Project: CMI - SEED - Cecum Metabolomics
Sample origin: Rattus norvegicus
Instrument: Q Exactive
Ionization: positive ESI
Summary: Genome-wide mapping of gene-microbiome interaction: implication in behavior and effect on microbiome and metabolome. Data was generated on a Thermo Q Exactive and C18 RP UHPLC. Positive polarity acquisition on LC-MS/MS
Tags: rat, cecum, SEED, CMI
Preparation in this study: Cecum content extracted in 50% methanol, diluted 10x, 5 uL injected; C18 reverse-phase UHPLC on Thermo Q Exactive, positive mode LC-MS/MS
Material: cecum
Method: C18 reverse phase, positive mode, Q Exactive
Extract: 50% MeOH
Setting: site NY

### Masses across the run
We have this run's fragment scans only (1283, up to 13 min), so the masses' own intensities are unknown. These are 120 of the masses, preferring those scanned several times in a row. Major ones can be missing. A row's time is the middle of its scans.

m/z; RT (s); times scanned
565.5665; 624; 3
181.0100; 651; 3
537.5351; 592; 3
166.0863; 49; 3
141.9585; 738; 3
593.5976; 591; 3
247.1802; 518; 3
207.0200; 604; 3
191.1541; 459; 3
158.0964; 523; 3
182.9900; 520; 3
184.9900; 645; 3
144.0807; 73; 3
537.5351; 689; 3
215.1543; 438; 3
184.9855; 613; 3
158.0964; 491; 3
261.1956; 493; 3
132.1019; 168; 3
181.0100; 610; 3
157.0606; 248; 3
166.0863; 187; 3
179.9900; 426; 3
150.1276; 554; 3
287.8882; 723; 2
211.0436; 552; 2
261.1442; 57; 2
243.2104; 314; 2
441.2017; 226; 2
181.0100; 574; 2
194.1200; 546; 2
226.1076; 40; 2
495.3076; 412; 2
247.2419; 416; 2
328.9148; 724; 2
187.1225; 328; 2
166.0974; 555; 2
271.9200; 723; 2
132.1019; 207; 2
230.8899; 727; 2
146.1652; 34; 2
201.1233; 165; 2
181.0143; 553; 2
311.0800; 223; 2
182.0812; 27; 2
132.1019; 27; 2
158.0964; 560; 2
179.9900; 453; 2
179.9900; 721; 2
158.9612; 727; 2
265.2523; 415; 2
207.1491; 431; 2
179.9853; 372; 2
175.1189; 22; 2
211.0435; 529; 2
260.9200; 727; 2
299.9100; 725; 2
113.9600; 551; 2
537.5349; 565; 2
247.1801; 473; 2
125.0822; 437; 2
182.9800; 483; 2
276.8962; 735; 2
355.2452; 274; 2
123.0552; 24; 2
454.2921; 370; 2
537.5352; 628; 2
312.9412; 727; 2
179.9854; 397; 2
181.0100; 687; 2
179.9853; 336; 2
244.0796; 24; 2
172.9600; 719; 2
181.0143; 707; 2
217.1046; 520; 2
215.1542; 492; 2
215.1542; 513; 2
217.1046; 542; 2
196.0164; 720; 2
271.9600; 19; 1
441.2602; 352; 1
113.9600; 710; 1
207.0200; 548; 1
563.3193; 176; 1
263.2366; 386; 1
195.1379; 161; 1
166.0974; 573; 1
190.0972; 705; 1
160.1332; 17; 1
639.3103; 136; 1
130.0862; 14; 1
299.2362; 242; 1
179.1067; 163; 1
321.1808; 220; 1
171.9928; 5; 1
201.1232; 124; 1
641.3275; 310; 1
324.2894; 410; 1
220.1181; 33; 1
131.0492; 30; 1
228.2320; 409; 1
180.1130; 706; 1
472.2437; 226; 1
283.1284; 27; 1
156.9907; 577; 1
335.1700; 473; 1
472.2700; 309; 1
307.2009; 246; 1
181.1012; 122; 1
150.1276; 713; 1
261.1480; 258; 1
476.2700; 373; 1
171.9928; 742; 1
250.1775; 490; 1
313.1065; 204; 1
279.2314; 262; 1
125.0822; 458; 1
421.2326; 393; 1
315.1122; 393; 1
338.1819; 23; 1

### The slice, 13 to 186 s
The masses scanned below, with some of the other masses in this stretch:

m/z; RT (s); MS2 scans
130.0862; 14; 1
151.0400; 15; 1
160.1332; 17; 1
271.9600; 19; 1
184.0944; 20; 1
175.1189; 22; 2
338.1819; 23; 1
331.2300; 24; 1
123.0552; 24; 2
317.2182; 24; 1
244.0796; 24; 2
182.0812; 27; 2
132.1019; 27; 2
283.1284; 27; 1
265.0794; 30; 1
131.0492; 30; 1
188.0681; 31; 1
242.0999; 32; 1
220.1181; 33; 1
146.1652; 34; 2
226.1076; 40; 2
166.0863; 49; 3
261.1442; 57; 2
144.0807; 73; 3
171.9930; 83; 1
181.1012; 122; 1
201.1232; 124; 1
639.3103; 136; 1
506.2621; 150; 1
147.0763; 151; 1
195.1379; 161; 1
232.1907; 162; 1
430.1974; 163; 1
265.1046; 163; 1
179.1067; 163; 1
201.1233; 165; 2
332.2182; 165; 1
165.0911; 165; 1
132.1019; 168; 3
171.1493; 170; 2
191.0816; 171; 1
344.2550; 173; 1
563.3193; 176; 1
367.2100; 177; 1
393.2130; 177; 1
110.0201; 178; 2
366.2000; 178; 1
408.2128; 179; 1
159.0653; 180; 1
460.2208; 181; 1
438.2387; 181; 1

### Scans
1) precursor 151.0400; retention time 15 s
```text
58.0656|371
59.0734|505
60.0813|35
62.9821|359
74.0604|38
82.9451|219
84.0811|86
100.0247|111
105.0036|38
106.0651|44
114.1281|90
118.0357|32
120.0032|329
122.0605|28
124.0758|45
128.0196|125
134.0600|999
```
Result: Fragments with one fitting formula: 84.0811 C5H10N+. No formula scored well. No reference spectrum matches.

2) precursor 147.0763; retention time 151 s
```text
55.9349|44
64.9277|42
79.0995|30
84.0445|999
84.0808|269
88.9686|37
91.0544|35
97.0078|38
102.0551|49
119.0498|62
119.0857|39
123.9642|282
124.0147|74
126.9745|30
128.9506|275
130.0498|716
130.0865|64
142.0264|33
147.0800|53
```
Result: Tentatively Glutamine, NC(=O)CCC(N)C(=O)O (C5H10N2O3, [M+H]+). The call may need more than this one scan.
Possible structures for C5H10N2O3 [M+H]+ (probability): Glutamine, NC(=O)CCC(N)C(=O)O (0.55); none of these (0.45)
Fragment ions: 84.0445 C4H6NO+ loss of CH5NO2; 102.0551 C4H8NO2+ loss of CH3NO; 130.0498 C5H8NO3+ loss of NH3

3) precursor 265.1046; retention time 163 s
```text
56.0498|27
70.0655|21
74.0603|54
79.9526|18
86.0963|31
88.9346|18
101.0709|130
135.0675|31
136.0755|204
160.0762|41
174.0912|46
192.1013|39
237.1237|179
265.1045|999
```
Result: Fragments with one fitting formula: 136.0755 C8H10NO+, 101.0709 C4H9N2O+, 86.0963 C5H12N+, 74.0603 C3H8NO+, 70.0655 C4H8N+, 56.0498 C3H6N+. No formula scored well. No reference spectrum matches.

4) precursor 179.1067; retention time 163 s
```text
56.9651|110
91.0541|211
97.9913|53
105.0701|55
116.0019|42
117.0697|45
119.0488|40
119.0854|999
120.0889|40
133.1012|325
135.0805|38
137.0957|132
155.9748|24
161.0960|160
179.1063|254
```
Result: C11H15O2+; most likely C11H14O2 as [M+H]+. No structure assigned.
Fragment ions: 91.0541 C7H7+ loss of C4H8O2; 105.0701 C8H9+ loss of C3H6O2; 117.0697 C9H9+ loss of C2H6O2; 119.0854 C9H11+ loss of C2H4O2; 133.1012 C10H13+ loss of CH2O2; 137.0957 C9H13O+ loss of C2H2O; 161.0960 C11H13O+ loss of H2O; 179.1063 C11H15O2+ (precursor)

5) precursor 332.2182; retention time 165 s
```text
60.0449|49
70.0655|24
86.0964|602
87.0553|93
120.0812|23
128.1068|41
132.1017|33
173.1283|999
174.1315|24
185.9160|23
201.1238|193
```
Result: C15H30N3O5+; most likely C15H29N3O5 as [M+H]+. No structure assigned. Class: Carboxylic acids and derivatives.
Possible structures for C15H29N3O5 [M+H]+ (probability): Ser-Ile-Ile, CCC(C)C(NC(=O)C(NC(=O)C(N)CO)C(C)CC)C(=O)O (0.16); Ser-Ile-Leu, CCC(C)C(NC(=O)C(N)CO)C(=O)NC(CC(C)C)C(=O)O (0.10); Ser-Leu-Leu, CC(C)CC(NC(=O)C(CC(C)C)NC(=O)C(N)CO)C(=O)O (0.04); Ser-Leu-Ile, CCC(C)C(NC(=O)C(CC(C)C)NC(=O)C(N)CO)C(=O)O (0.04); none of these (0.66)
Fragment ions: 60.0449 C2H6NO+; 86.0964 C5H12N+; 87.0553 C3H7N2O+; 128.1068 C7H14NO+; 173.1283 C8H17N2O2+ loss of C7H13NO3; 201.1238 C9H17N2O3+ loss of C6H13NO2

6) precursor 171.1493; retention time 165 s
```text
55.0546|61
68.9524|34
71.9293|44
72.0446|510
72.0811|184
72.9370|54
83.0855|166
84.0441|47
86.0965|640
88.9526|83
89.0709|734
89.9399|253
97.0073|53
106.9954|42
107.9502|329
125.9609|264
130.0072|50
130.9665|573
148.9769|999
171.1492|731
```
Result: Ion formula probably C9H19N2O+.

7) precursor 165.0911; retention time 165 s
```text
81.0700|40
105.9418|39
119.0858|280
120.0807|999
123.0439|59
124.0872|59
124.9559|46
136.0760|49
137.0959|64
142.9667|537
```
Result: Precursor loses CH2O2 to 119.0858. Fragments with one fitting formula: 137.0959 C9H13O+, 124.0872 C6H10N3+, 123.0439 C7H7O2+, 120.0807 C8H10N+, 119.0858 C9H11+. No formula scored well. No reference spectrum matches.

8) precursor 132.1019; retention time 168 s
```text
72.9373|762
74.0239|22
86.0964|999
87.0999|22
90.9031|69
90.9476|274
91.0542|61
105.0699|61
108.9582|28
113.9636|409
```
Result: C6H14NO2+; most likely C6H13NO2 as [M+H]+. No structure assigned. Some main peaks are unassigned, so the spectrum may be mixed.

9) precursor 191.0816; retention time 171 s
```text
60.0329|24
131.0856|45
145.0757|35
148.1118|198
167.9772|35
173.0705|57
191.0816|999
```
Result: Ion formula probably C10H11N2O2+.

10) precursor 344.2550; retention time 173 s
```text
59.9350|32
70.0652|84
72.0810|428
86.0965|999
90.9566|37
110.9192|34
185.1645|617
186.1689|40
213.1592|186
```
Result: C17H34N3O4+; most likely C17H33N3O4 as [M+H]+. No structure assigned. Class: Polypeptides.
Possible structures for C17H33N3O4 [M+H]+ (probability): Val-Ile-Ile, CCC(C)C(NC(=O)C(NC(=O)C(N)C(C)C)C(C)CC)C(=O)O (0.06); Val-Ile-Leu, CCC(C)C(NC(=O)C(N)C(C)C)C(=O)NC(CC(C)C)C(=O)O (0.04); Val-Leu-Ile, CCC(C)C(NC(=O)C(CC(C)C)NC(=O)C(N)C(C)C)C(=O)O (0.03); none of these (0.87)
Fragment ions: 70.0652 C4H8N+; 72.0810 C4H10N+; 86.0965 C5H12N+; 185.1645 C10H21N2O+ loss of C7H13NO3; 213.1592 C11H21N2O2+ loss of C6H13NO2

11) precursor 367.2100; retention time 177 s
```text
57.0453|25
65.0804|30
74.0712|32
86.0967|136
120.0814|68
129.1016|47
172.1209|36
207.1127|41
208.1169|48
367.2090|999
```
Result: Fragments with one fitting formula: 120.0814 C8H10N+, 86.0967 C5H12N+, 74.0712 C2H8N3+, 57.0453 C2H5N2+. No formula scored well. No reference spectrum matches.

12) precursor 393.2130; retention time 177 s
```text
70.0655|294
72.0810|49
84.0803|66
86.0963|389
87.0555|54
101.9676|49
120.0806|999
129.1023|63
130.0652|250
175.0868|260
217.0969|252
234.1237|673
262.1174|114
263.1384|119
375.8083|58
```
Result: [M+H]+ of C19H28N4O5; a weak lead is Asn-Phe-Leu, CC(C)CC(NC(=O)C(Cc1ccccc1)NC(=O)C(N)CC(N)=O)C(=O)O or something close to it. Class: Polypeptides.
Possible structures for C19H28N4O5 [M+H]+ (probability): Asn-Phe-Leu, CC(C)CC(NC(=O)C(Cc1ccccc1)NC(=O)C(N)CC(N)=O)C(=O)O (0.32); Asn-Phe-Ile, CCC(C)C(NC(=O)C(Cc1ccccc1)NC(=O)C(N)CC(N)=O)C(=O)O (0.09); none of these (0.59)
Fragment ions: 70.0655 C4H8N+; 72.0810 C4H10N+; 84.0803 C5H10N+; 86.0963 C5H12N+; 87.0555 C3H7N2O+; 120.0806 C8H10N+; 129.1023 C6H13N2O+; 130.0652 C9H8N+; 175.0868 C10H11N2O+; 217.0969 C12H13N2O2+ loss of C7H16N2O3; 234.1237 C12H16N3O2+ loss of C7H13NO3; 263.1384 C14H19N2O3+ loss of C5H10N2O2

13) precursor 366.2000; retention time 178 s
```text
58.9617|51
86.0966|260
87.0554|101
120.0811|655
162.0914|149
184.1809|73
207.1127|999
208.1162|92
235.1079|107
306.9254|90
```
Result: C18H28N3O5+; most likely C18H27N3O5 as [M+H]+. No structure assigned. Class: Polypeptides.
Possible structures for C18H27N3O5 [M+H]+ (probability): Ser-Phe-Leu, CC(C)CC(NC(=O)C(Cc1ccccc1)NC(=O)C(N)CO)C(=O)O (0.20); Ser-Phe-Ile, CCC(C)C(NC(=O)C(Cc1ccccc1)NC(=O)C(N)CO)C(=O)O (0.14); none of these (0.66)
Fragment ions: 86.0966 C5H12N+; 87.0554 C3H7N2O+; 120.0811 C8H10N+; 162.0914 C10H12NO+; 184.1809 C10H22N3+ loss of C8H6O5; 207.1127 C11H15N2O2+ loss of C7H13NO3; 235.1079 C12H15N2O3+ loss of C6H13NO2

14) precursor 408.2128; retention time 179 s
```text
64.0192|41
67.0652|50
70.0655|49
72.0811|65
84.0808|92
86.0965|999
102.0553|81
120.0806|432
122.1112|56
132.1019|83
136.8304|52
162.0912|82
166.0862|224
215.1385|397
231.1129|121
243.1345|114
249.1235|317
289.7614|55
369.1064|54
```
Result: C20H30N3O6+; most likely C20H29N3O6 as [M+H]+. No structure assigned. Class: Polypeptides.
Possible structures for C20H29N3O6 [M+H]+ (probability): Glu-Phe-Ile, CCC(C)C(NC(=O)C(Cc1ccccc1)NC(=O)C(N)CCC(=O)O)C(=O)O (0.10); Glu-Ile-Phe, CCC(C)C(NC(=O)C(N)CCC(=O)O)C(=O)NC(Cc1ccccc1)C(=O)O (0.07); none of these (0.83)
Fragment ions: 70.0655 C4H8N+; 72.0811 C4H10N+; 84.0808 C5H10N+; 86.0965 C5H12N+; 102.0553 C4H8NO2+; 120.0806 C8H10N+; 132.1019 C6H14NO2+; 162.0912 C10H12NO+; 166.0862 C9H12NO2+; 215.1385 C10H19N2O3+ loss of C10H11NO3; 231.1129 C13H15N2O2+ loss of C7H15NO4; 243.1345 C11H19N2O4+ loss of C9H11NO2; 249.1235 C13H17N2O3+ loss of C7H13NO3

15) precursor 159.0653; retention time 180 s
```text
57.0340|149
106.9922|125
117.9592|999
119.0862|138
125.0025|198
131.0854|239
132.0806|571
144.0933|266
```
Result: Likely inorganic or metal-containing ion. This scan alone may not settle the call.

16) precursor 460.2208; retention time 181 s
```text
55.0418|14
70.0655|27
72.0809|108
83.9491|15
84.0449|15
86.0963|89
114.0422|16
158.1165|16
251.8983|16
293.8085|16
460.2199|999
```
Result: [M+Na]+ of C25H31N3O4; a weak lead is Dicoumaroyl Spermidine, O=C(C=Cc1ccc(O)cc1)NCCCCNCCCNC(=O)C=Cc1ccc(O)cc1 or something close to it. This ion alone may not settle the call.
Fragment ions: 70.0655 C4H8N+; 72.0809 C4H10N+; 84.0449 C4H6NO+; 86.0963 C5H12N+; 158.1165 C8H16NO2+; 460.2199 C25H31N3NaO4+ (precursor)

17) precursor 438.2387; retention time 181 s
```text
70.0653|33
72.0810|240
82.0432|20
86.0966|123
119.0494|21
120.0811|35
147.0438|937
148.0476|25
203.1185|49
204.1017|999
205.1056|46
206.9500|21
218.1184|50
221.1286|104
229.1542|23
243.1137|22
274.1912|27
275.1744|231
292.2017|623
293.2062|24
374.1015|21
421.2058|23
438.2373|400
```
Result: Comes out with scan 16, and the two masses fit one molecule, C25H31N3O4, as [M+Na]+ there and [M+H]+ here. C25H31N3O4, [M+H]+: Dicoumaroyl Spermidine or an isomer (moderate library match). O=C(C=Cc1ccc(O)cc1)NCCCCNCCCNC(=O)C=Cc1ccc(O)cc1.
Fragment ions: 72.0810 C4H10N+; 119.0494 C8H7O+; 147.0438 C9H7O2+; 203.1185 C12H15N2O+; 204.1017 C12H14NO2+; 221.1286 C12H17N2O2+; 274.1912 C16H24N3O+ loss of C9H8O3; 275.1744 C16H23N2O2+ loss of C9H9NO2; 292.2017 C16H26N3O2+ loss of C9H6O2; 438.2373 C25H32N3O4+ (precursor)

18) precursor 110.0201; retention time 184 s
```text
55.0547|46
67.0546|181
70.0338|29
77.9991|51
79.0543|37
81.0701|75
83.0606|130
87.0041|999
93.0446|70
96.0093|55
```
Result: Likely inorganic or metal-containing ion. This scan alone may not settle the call.

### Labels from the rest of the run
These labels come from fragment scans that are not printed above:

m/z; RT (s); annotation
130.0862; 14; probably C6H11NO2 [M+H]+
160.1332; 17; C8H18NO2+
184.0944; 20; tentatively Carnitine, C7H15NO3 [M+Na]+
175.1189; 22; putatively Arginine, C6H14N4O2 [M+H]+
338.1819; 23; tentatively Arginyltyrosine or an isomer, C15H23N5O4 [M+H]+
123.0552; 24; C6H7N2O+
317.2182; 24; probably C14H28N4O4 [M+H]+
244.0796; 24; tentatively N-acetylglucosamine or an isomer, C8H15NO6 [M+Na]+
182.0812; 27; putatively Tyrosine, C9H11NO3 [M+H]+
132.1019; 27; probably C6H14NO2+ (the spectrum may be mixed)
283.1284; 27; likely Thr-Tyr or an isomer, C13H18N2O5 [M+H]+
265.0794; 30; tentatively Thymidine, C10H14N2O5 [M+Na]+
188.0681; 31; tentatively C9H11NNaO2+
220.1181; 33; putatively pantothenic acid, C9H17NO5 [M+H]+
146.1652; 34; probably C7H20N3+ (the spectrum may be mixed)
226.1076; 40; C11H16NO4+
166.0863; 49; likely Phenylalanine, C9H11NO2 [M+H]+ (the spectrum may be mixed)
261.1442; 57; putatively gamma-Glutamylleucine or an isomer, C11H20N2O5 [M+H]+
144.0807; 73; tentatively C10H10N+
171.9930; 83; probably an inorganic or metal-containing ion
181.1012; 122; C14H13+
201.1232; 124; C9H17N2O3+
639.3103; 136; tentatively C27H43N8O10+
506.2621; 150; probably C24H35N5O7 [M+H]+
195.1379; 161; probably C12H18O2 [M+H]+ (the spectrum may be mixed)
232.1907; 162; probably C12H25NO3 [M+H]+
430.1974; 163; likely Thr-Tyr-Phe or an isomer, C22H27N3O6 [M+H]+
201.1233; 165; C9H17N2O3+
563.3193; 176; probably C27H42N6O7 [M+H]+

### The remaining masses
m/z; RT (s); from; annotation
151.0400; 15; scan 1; not assigned
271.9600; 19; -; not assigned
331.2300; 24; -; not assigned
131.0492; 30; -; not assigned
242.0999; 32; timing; probably [M+Na]+ of the molecule that gives 220.1181 (putatively pantothenic acid)
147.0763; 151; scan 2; tentatively Glutamine, C5H10N2O3 [M+H]+
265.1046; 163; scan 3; not assigned
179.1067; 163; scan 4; probably C11H14O2 [M+H]+
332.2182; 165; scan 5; probably C15H29N3O5 [M+H]+
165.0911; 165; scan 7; not assigned
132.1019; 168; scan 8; probably C6H13NO2 [M+H]+ (the spectrum may be mixed)
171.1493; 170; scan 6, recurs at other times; tentatively C9H19N2O+ (perhaps background, or a peak's tail)
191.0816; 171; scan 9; tentatively C10H11N2O2+
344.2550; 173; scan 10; probably C17H33N3O4 [M+H]+
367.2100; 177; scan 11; not assigned
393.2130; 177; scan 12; tentatively Asn-Phe-Leu or an isomer, C19H28N4O5 [M+H]+
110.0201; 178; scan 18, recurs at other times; probably an inorganic or metal-containing ion (perhaps background, or a peak's tail)
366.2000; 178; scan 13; probably C18H27N3O5 [M+H]+
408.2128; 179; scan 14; probably C20H29N3O6 [M+H]+
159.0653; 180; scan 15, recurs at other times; probably an inorganic or metal-containing ion (perhaps background, or a peak's tail)
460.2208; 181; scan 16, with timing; probably [M+Na]+ of the molecule that gives 438.2387 (tentatively Dicoumaroyl Spermidine or an isomer)
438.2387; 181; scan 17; tentatively Dicoumaroyl Spermidine or an isomer, C25H31N3O4 [M+H]+

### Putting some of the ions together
- At 33 s, 2 masses probably come from one molecule, putatively pantothenic acid (C9H17NO5): 220.1181 [M+H]+ and 242.0999 [M+Na]+.
- At 181 s, 2 masses probably come from one molecule, tentatively Dicoumaroyl Spermidine or an isomer (C25H31N3O4): 438.2387 [M+H]+ and 460.2208 [M+Na]+.